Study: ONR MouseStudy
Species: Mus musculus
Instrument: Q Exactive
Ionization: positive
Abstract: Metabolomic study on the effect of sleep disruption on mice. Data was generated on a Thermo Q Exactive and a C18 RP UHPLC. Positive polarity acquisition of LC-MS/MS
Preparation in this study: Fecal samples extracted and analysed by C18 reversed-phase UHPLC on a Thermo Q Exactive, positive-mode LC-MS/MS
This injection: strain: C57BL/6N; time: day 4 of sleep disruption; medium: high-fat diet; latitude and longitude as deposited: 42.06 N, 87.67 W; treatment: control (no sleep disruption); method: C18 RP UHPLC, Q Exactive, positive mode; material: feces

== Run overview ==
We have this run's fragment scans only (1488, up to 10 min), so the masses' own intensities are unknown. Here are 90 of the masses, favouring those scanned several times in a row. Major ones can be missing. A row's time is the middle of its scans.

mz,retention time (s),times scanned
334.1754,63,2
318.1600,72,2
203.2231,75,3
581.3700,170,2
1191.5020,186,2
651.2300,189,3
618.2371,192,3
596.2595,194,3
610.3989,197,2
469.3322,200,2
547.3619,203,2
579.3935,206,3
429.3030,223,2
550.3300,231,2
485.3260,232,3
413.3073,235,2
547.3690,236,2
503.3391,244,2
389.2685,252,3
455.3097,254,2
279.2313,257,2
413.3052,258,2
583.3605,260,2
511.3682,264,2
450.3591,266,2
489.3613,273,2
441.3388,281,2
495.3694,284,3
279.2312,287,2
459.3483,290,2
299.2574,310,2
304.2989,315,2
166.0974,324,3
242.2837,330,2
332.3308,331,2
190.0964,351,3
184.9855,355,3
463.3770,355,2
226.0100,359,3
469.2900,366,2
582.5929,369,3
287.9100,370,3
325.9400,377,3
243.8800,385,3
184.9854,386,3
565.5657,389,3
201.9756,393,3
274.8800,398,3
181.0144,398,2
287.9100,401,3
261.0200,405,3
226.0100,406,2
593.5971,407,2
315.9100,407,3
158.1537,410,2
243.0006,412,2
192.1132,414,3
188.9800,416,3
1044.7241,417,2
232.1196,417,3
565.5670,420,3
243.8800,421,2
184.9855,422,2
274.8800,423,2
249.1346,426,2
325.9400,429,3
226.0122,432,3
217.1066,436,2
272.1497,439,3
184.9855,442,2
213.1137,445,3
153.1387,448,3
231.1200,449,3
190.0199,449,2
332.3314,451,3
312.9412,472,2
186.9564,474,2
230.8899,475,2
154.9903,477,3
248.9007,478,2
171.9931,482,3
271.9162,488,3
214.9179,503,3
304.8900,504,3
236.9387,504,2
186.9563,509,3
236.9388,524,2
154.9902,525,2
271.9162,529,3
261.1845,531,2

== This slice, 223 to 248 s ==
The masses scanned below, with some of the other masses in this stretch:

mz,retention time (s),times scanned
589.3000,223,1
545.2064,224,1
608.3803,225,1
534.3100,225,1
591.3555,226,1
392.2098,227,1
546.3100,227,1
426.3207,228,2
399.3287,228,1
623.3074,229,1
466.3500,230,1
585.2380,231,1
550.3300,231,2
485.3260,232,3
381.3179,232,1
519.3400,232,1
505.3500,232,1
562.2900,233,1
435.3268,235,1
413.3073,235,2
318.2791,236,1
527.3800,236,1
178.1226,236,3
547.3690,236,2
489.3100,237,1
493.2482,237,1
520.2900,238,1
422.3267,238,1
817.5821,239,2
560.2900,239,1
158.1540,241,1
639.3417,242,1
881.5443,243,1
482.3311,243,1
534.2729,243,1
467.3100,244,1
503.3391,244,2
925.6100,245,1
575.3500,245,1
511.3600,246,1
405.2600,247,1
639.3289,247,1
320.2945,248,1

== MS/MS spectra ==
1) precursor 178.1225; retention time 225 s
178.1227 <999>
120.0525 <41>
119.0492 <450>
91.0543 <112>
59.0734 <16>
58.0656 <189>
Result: Ion formula C11H16NO+; adduct and structure open. Class: Benzene and substituted derivatives.
Ranked candidates for C11H16NO [M]+:
- (3-formylphenyl)methyl-trimethylazanium, C[N+](C)(C)Cc1cccc(C=O)c1 (34%)
- (2-formylphenyl)methyl-trimethylazanium, C[N+](C)(C)Cc1ccccc1C=O (27%)
- trimethyl(phenacyl)azanium, C[N+](C)(C)CC(=O)c1ccccc1 (16%)
- (4-formylphenyl)methyl-trimethylazanium, C[N+](C)(C)Cc1ccc(C=O)cc1 (4%)
- none of these (19%)
Peaks:
- 58.0656 = C3H8N+
- 91.0543 = C7H7+ (C4H9NO lost)
- 119.0492 = C8H7O+ (C3H9N lost)
- 178.1227 = C11H16NO+ (precursor)

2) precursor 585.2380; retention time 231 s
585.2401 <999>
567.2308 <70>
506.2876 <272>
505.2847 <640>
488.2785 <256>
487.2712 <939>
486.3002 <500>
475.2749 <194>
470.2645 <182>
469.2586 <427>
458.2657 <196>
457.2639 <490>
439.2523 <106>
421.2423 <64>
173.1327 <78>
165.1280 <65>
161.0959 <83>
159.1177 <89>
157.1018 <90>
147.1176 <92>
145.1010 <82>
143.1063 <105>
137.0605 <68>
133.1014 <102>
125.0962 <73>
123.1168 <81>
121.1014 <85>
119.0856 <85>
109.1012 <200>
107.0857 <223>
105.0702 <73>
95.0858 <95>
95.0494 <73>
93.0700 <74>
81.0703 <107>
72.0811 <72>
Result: Fragments with one fitting formula: 173.1327 C13H17+, 165.1280 C11H17O+, 159.1177 C12H15+, 157.1018 C12H13+, 147.1176 C11H15+, 145.1010 C11H13+, 137.0605 C8H9O2+, 133.1014 C10H13+, 123.1168 C9H15+, 119.0856 C9H11+, 109.1012 C8H13+, 107.0857 C8H11+, 105.0702 C8H9+, 95.0858 C7H11+, 93.0700 C7H9+, 81.0703 C6H9+, 72.0811 C4H10N+. Formula: undetermined. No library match.

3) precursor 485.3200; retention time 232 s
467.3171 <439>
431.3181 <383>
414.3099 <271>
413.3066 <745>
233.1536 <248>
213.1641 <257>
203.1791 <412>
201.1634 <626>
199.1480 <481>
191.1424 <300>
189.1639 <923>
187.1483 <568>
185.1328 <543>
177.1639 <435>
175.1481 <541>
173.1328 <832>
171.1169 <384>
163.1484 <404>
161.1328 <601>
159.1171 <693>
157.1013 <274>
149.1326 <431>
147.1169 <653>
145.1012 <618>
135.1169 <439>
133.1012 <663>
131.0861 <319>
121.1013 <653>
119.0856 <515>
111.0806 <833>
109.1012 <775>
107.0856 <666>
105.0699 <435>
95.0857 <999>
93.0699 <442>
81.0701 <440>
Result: Best ion formula, uncertain: C28H46NaO5+. Another ion of the same compound would help confirm this.
Peaks:
- 81.0701 = C6H9+
- 93.0699 = C7H9+
- 95.0857 = C7H11+
- 105.0699 = C8H9+
- 107.0856 = C8H11+
- 109.1012 = C8H13+
- 111.0806 = C7H11O+
- 119.0856 = C9H11+
- 131.0861 = C10H11+
- 133.1012 = C10H13+
- 135.1169 = C10H15+
- 145.1012 = C11H13+
- 147.1169 = C11H15+
- 149.1326 = C11H17+
- 157.1013 = C12H13+
- 159.1171 = C12H15+
- 161.1328 = C12H17+
- 163.1484 = C12H19+
- 171.1169 = C13H15+
- 173.1328 = C13H17+
- 175.1481 = C13H19+
- 177.1639 = C13H21+
- 185.1328 = C14H17+
- 187.1483 = C14H19+
- 189.1639 = C14H21+
- 191.1424 = C13H19O+
- 199.1480 = C15H19+
- 201.1634 = C15H21+
- 203.1791 = C15H23+
- 213.1641 = C16H21+
- 233.1536 = C15H21O2+
- 413.3066 = C27H41O3+
- 431.3181 = C27H43O4+ (CH3NaO lost)

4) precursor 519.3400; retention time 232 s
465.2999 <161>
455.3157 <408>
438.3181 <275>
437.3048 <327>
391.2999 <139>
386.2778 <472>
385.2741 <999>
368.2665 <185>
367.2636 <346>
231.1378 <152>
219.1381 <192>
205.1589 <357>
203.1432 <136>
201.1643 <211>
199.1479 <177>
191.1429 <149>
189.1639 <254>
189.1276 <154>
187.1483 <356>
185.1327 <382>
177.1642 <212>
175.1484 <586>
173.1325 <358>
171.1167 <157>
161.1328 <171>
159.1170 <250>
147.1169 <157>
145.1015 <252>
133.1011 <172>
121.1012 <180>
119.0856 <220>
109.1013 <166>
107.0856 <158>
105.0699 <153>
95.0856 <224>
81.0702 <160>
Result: Fragments with one fitting formula: 173.1325 C13H17+, 171.1167 C13H15+, 161.1328 C12H17+, 159.1170 C12H15+, 147.1169 C11H15+, 145.1015 C11H13+, 133.1011 C10H13+, 119.0856 C9H11+, 109.1013 C8H13+, 107.0856 C8H11+, 105.0699 C8H9+, 95.0856 C7H11+, 81.0702 C6H9+. Formula: undetermined. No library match.

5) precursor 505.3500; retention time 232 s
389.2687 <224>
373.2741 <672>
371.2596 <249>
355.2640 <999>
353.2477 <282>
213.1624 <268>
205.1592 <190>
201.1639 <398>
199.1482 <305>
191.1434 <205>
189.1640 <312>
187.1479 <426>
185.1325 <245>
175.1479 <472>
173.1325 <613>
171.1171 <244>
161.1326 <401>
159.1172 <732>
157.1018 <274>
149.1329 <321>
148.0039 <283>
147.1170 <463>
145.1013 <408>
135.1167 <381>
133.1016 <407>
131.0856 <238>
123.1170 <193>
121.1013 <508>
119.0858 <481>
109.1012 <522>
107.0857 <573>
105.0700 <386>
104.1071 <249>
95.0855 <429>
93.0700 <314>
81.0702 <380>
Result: C30H49O6+; most likely C30H48O6 as [M+H]+. No structure assigned.
Peaks:
- 81.0702 = C6H9+
- 93.0700 = C7H9+
- 95.0855 = C7H11+
- 105.0700 = C8H9+
- 107.0857 = C8H11+
- 109.1012 = C8H13+
- 119.0858 = C9H11+
- 123.1170 = C9H15+
- 131.0856 = C10H11+
- 133.1016 = C10H13+
- 135.1167 = C10H15+
- 145.1013 = C11H13+
- 147.1170 = C11H15+
- 149.1329 = C11H17+
- 157.1018 = C12H13+
- 159.1172 = C12H15+
- 161.1326 = C12H17+
- 171.1171 = C13H15+
- 173.1325 = C13H17+
- 175.1479 = C13H19+
- 185.1325 = C14H17+
- 187.1479 = C14H19+
- 189.1640 = C14H21+
- 191.1434 = C13H19O+
- 199.1482 = C15H19+
- 201.1639 = C15H21+
- 205.1592 = C14H21O+
- 355.2640 = C24H35O2+
- 371.2596 = C24H35O3+
- 373.2741 = C24H37O3+
- 389.2687 = C24H37O4+

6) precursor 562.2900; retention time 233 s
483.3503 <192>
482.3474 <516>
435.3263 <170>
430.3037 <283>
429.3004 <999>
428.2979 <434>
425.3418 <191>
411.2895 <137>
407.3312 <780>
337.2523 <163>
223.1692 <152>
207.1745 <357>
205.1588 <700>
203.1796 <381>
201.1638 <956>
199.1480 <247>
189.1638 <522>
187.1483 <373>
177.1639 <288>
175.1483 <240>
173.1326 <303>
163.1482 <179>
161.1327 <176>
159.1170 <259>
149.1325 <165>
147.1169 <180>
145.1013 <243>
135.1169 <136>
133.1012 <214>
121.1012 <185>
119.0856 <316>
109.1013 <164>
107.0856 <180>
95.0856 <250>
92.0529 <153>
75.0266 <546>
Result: Fragments with one fitting formula: 173.1326 C13H17+, 163.1482 C12H19+, 161.1327 C12H17+, 159.1170 C12H15+, 149.1325 C11H17+, 147.1169 C11H15+, 145.1013 C11H13+, 135.1169 C10H15+, 133.1012 C10H13+, 119.0856 C9H11+, 109.1013 C8H13+, 107.0856 C8H11+, 95.0856 C7H11+. Formula: undetermined. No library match.

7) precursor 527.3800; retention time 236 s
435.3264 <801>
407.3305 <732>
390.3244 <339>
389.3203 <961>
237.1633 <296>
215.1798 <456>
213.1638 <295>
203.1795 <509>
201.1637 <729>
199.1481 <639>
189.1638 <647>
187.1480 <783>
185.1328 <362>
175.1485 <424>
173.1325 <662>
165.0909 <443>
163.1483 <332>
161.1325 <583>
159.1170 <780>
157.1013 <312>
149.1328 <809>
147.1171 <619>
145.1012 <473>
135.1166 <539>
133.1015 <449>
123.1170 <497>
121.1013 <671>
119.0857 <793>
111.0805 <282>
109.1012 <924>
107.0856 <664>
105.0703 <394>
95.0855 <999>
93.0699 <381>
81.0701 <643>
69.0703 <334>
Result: Fragments with one fitting formula: 173.1325 C13H17+, 163.1483 C12H19+, 161.1325 C12H17+, 159.1170 C12H15+, 157.1013 C12H13+, 149.1328 C11H17+, 147.1171 C11H15+, 145.1012 C11H13+, 135.1166 C10H15+, 133.1015 C10H13+, 123.1170 C9H15+, 119.0857 C9H11+, 109.1012 C8H13+, 107.0856 C8H11+, 105.0703 C8H9+, 95.0855 C7H11+, 93.0699 C7H9+, 81.0701 C6H9+, 69.0703 C5H9+. Formula: undetermined. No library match.

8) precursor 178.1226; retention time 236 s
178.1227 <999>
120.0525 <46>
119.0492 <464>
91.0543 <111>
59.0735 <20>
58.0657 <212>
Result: Ion formula C11H16NO+; adduct and structure open. Class: Benzene and substituted derivatives.
Ranked candidates for C11H16NO [M]+:
- (3-formylphenyl)methyl-trimethylazanium, C[N+](C)(C)Cc1cccc(C=O)c1 (34%)
- (2-formylphenyl)methyl-trimethylazanium, C[N+](C)(C)Cc1ccccc1C=O (27%)
- trimethyl(phenacyl)azanium, C[N+](C)(C)CC(=O)c1ccccc1 (16%)
- (4-formylphenyl)methyl-trimethylazanium, C[N+](C)(C)Cc1ccc(C=O)cc1 (4%)
- none of these (19%)
Peaks:
- 58.0657 = C3H8N+
- 91.0543 = C7H7+ (C4H9NO lost)
- 119.0492 = C8H7O+ (C3H9N lost)
- 178.1227 = C11H16NO+ (precursor)

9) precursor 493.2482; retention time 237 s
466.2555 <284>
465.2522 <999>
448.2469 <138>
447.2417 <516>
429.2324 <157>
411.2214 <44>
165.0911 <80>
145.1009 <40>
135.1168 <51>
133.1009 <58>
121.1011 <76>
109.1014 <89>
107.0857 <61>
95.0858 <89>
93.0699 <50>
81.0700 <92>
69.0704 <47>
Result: Neutral losses: CO to 465.2522, CH2O2 to 447.2417, CH2O2 + H2O to 429.2324. Tentative formulas, best first: C32H33N2O3+, score 0.59. If right, neutral C32H32N2O3, [M+H]+. Assuming C32H33N2O3+: peaks explained: 465.2522 C31H33N2O2+, 447.2417 C31H31N2O+, 429.2324 C31H29N2+, 165.0911 C10H13O2+, 135.1168 C10H15+, 133.1009 C10H13+, 109.1014 C8H13+, 107.0857 C8H11+, 95.0858 C7H11+, 93.0699 C7H9+, 81.0700 C6H9+, 69.0704 C5H9+. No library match.

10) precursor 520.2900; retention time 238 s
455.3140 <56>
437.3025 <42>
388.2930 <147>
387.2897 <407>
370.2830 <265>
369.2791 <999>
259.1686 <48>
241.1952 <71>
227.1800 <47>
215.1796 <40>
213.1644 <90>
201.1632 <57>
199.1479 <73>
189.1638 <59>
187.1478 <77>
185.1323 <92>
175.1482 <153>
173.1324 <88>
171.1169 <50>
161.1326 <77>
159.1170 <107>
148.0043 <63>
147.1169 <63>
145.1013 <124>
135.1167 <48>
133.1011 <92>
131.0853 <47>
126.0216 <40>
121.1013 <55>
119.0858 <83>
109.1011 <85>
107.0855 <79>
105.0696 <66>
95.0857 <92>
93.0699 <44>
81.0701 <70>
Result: C25H46NO8S+; most likely C25H42O8S as [M+NH4]+. No structure assigned.

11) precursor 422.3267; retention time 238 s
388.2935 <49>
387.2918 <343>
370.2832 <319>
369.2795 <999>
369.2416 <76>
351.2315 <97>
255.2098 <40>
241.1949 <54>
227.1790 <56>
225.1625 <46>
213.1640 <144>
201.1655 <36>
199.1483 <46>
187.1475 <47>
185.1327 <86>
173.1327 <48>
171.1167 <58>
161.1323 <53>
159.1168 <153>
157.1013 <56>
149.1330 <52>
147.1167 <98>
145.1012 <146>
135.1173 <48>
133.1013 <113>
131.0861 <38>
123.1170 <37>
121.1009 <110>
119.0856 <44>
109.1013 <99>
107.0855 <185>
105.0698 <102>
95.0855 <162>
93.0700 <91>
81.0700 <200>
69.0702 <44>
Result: C25H44NO4+; most likely C25H40O4 as [M+NH4]+. No structure assigned. Class: Steroids and steroid derivatives. A better scan would help confirm this.
Ranked candidates for C25H40O4 [M+NH4]+:
- CC1=CC2CC(O)CCC2(C)C2CC(O)C3(C)C(C(C)CCC(=O)O)CCC3C12 (16%)
- CC(CCC(=O)O)C1CCC2C3C(=O)C(C)C4CC(O)CCC4(C)C3CCC12C (3%)
- none of these (81%)
Peaks:
- 69.0702 = C5H9+
- 81.0700 = C6H9+
- 93.0700 = C7H9+
- 95.0855 = C7H11+
- 105.0698 = C8H9+
- 107.0855 = C8H11+
- 109.1013 = C8H13+
- 119.0856 = C9H11+
- 133.1013 = C10H13+
- 135.1173 = C10H15+
- 145.1012 = C11H13+
- 147.1167 = C11H15+
- 149.1330 = C11H17+
- 157.1013 = C12H13+
- 159.1168 = C12H15+
- 161.1323 = C12H17+
- 171.1167 = C13H15+
- 173.1327 = C13H17+
- 185.1327 = C14H17+
- 187.1475 = C14H19+
- 199.1483 = C15H19+
- 213.1640 = C16H21+
- 225.1625 = C17H21+
- 227.1790 = C17H23+
- 369.2795 = C25H37O2+ (2 H2O + NH3 lost)
- 387.2918 = C25H39O3+ (H2O + NH3 lost)

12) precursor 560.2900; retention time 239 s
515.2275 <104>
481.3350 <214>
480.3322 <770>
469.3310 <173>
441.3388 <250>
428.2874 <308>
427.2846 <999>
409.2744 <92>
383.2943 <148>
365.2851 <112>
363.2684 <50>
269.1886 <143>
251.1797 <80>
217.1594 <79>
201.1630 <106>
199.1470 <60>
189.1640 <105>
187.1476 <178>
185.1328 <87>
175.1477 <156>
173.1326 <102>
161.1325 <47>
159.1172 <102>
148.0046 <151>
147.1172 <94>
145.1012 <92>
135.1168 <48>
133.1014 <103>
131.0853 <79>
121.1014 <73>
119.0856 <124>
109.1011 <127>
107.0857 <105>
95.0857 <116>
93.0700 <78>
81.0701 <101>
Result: Neutral losses: SO3 to 480.3322. Fragments with one fitting formula: 173.1326 C13H17+, 159.1172 C12H15+, 147.1172 C11H15+, 145.1012 C11H13+, 133.1014 C10H13+, 131.0853 C10H11+, 119.0856 C9H11+, 109.1011 C8H13+, 107.0857 C8H11+, 95.0857 C7H11+, 93.0700 C7H9+, 81.0701 C6H9+. Tentative formulas, best first: C27H48NO7P2+, score 0.12. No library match.

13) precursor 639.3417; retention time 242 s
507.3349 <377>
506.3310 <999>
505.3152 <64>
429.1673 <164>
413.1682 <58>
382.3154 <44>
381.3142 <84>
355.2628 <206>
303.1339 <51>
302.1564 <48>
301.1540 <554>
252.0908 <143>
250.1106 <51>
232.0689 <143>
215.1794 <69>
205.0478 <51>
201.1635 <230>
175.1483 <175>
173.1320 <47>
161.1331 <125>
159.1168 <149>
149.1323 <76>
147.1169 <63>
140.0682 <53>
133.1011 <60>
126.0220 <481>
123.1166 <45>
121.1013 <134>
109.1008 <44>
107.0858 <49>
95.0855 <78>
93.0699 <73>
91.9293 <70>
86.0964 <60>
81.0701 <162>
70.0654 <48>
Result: Fragments with one fitting formula: 161.1331 C12H17+, 159.1168 C12H15+, 149.1323 C11H17+, 147.1169 C11H15+, 133.1011 C10H13+, 95.0855 C7H11+, 93.0699 C7H9+, 86.0964 C5H12N+, 81.0701 C6H9+. Formula: undetermined. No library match.

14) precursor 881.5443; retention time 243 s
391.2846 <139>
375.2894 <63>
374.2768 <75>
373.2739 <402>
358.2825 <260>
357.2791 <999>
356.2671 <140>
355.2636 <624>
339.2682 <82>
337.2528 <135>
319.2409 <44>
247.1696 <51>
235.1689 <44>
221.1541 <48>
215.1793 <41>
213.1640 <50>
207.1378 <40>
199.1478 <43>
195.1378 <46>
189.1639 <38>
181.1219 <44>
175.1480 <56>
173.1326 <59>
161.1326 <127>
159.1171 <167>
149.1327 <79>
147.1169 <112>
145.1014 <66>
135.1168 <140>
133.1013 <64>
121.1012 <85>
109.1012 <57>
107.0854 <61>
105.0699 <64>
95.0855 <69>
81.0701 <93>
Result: Fragments with one fitting formula: 173.1326 C13H17+, 161.1326 C12H17+, 159.1171 C12H15+, 149.1327 C11H17+, 147.1169 C11H15+, 145.1014 C11H13+, 135.1168 C10H15+, 133.1013 C10H13+, 109.1012 C8H13+, 107.0854 C8H11+, 105.0699 C8H9+, 95.0855 C7H11+, 81.0701 C6H9+. Formula: undetermined. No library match.

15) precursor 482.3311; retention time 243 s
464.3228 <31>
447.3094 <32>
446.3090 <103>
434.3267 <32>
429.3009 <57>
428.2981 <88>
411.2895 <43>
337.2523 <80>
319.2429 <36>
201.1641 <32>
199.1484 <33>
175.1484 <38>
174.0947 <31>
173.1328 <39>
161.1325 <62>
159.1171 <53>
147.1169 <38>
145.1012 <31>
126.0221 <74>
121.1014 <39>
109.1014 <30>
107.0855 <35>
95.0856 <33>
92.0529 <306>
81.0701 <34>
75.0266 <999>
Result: [M+H]+ of C27H47NO4S; best candidate, uncertain: CSCCNC(=O)CCC(C)C1CCC2C3C(O)C(O)C4CC(O)CCC4(C)C3CCC12C.
Ranked candidates for C27H47NO4S [M+H]+:
- CSCCNC(=O)CCC(C)C1CCC2C3C(O)C(O)C4CC(O)CCC4(C)C3CCC12C (56%)
- CSCCNC(=O)CCC(C)C1CCC2C3C(O)CC4CC(O)CCC4(C)C3CC(O)C12C (17%)
- none of these (27%)
Peaks:
- 75.0266 = C3H7S+
- 92.0529 = C3H10NS+
- 126.0221 = C2H8NO3S+
- 159.1171 = C12H15+
- 161.1325 = C12H17+
- 337.2523 = C24H33O+
- 428.2981 = C27H42NOS+ (3 H2O lost)
- 429.3009 = C24H45O4S+ (C3H3N lost)
- 446.3090 = C27H44NO2S+ (2 H2O lost)

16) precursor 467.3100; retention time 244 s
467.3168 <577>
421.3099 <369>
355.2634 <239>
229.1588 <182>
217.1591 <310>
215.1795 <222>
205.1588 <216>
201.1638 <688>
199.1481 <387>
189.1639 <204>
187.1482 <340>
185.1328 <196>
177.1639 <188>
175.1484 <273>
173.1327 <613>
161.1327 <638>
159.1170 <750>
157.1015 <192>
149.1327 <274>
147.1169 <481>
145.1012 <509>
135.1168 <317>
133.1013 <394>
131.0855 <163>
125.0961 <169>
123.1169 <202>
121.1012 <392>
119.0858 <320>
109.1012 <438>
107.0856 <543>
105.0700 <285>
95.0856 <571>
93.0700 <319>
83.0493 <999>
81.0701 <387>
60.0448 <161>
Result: Fragments with one fitting formula: 173.1327 C13H17+, 161.1327 C12H17+, 159.1170 C12H15+, 157.1015 C12H13+, 149.1327 C11H17+, 147.1169 C11H15+, 145.1012 C11H13+, 135.1168 C10H15+, 133.1013 C10H13+, 131.0855 C10H11+, 123.1169 C9H15+, 119.0858 C9H11+, 109.1012 C8H13+, 107.0856 C8H11+, 105.0700 C8H9+, 95.0856 C7H11+, 93.0700 C7H9+, 81.0701 C6H9+, 60.0448 C2H6NO+. Tentative formulas, best first: C25H43N2O6+, score 0.08. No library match.

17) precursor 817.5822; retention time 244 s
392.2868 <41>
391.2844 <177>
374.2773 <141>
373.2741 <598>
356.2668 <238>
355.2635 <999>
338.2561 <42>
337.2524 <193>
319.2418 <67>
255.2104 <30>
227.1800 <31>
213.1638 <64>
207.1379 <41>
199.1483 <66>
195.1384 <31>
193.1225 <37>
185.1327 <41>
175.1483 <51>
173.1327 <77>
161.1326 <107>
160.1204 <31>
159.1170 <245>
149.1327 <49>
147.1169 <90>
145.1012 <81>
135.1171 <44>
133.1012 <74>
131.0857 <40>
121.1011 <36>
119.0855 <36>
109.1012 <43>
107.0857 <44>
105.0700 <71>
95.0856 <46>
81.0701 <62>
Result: Ion formula C48H81O10+; adduct and structure open. Class: Steroids and steroid derivatives.
Peaks:
- 81.0701 = C6H9+
- 95.0856 = C7H11+
- 105.0700 = C8H9+
- 107.0857 = C8H11+
- 109.1012 = C8H13+
- 131.0857 = C10H11+
- 133.1012 = C10H13+
- 135.1171 = C10H15+
- 145.1012 = C11H13+
- 147.1169 = C11H15+
- 149.1327 = C11H17+
- 159.1170 = C12H15+
- 161.1326 = C12H17+
- 173.1327 = C13H17+
- 175.1483 = C13H19+
- 185.1327 = C14H17+
- 199.1483 = C15H19+
- 207.1379 = C13H19O2+
- 213.1638 = C16H21+
- 319.2418 = C24H31+
- 337.2524 = C24H33O+
- 355.2635 = C24H35O2+
- 373.2741 = C24H37O3+
- 391.2844 = C24H39O4+

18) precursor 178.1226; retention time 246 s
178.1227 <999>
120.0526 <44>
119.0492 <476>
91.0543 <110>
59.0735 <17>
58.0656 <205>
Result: Ion formula C11H16NO+; adduct and structure open. Class: Benzene and substituted derivatives.
Ranked candidates for C11H16NO [M]+:
- (3-formylphenyl)methyl-trimethylazanium, C[N+](C)(C)Cc1cccc(C=O)c1 (34%)
- (2-formylphenyl)methyl-trimethylazanium, C[N+](C)(C)Cc1ccccc1C=O (27%)
- trimethyl(phenacyl)azanium, C[N+](C)(C)CC(=O)c1ccccc1 (16%)
- (4-formylphenyl)methyl-trimethylazanium, C[N+](C)(C)Cc1ccc(C=O)cc1 (4%)
- none of these (19%)
Peaks:
- 58.0656 = C3H8N+
- 91.0543 = C7H7+ (C4H9NO lost)
- 119.0492 = C8H7O+ (C3H9N lost)
- 178.1227 = C11H16NO+ (precursor)

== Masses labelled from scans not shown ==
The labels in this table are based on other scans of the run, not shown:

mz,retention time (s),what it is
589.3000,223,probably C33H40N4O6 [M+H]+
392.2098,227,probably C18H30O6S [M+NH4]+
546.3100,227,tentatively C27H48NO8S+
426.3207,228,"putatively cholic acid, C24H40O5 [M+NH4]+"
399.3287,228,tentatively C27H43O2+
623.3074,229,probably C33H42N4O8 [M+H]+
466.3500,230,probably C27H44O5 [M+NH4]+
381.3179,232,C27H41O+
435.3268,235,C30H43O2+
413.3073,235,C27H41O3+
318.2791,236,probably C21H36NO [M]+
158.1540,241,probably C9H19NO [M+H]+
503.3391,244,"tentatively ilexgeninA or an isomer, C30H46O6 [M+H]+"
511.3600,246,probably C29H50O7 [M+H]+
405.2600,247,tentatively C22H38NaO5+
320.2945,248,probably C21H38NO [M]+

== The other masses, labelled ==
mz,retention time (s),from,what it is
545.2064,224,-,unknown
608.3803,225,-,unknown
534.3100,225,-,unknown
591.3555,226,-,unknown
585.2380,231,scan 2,unknown
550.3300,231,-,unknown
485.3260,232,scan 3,tentatively C28H46NaO5+
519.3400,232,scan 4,unknown
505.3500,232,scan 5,probably C30H48O6 [M+H]+
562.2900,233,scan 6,unknown
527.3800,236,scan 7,unknown
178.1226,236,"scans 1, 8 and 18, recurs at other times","C11H16NO+ (perhaps background, or a peak's tail)"
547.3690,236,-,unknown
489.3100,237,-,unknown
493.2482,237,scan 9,unknown
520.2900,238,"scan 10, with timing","probably C25H42O8S [M+NH4]+, though it may just be [M+K]+ of the molecule that gives 482.3311 (C27H47NO4S)"
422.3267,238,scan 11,probably C25H40O4 [M+NH4]+
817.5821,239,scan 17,C48H81O10+
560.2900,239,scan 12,unknown
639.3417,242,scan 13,unknown
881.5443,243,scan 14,unknown
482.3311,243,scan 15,"tentatively CSCCNC(=O)CCC(C)C1CCC2C3C(O)C(O)C4CC(O)CCC4(C)C3CCC12C, C27H47NO4S [M+H]+"
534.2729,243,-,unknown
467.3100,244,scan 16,unknown
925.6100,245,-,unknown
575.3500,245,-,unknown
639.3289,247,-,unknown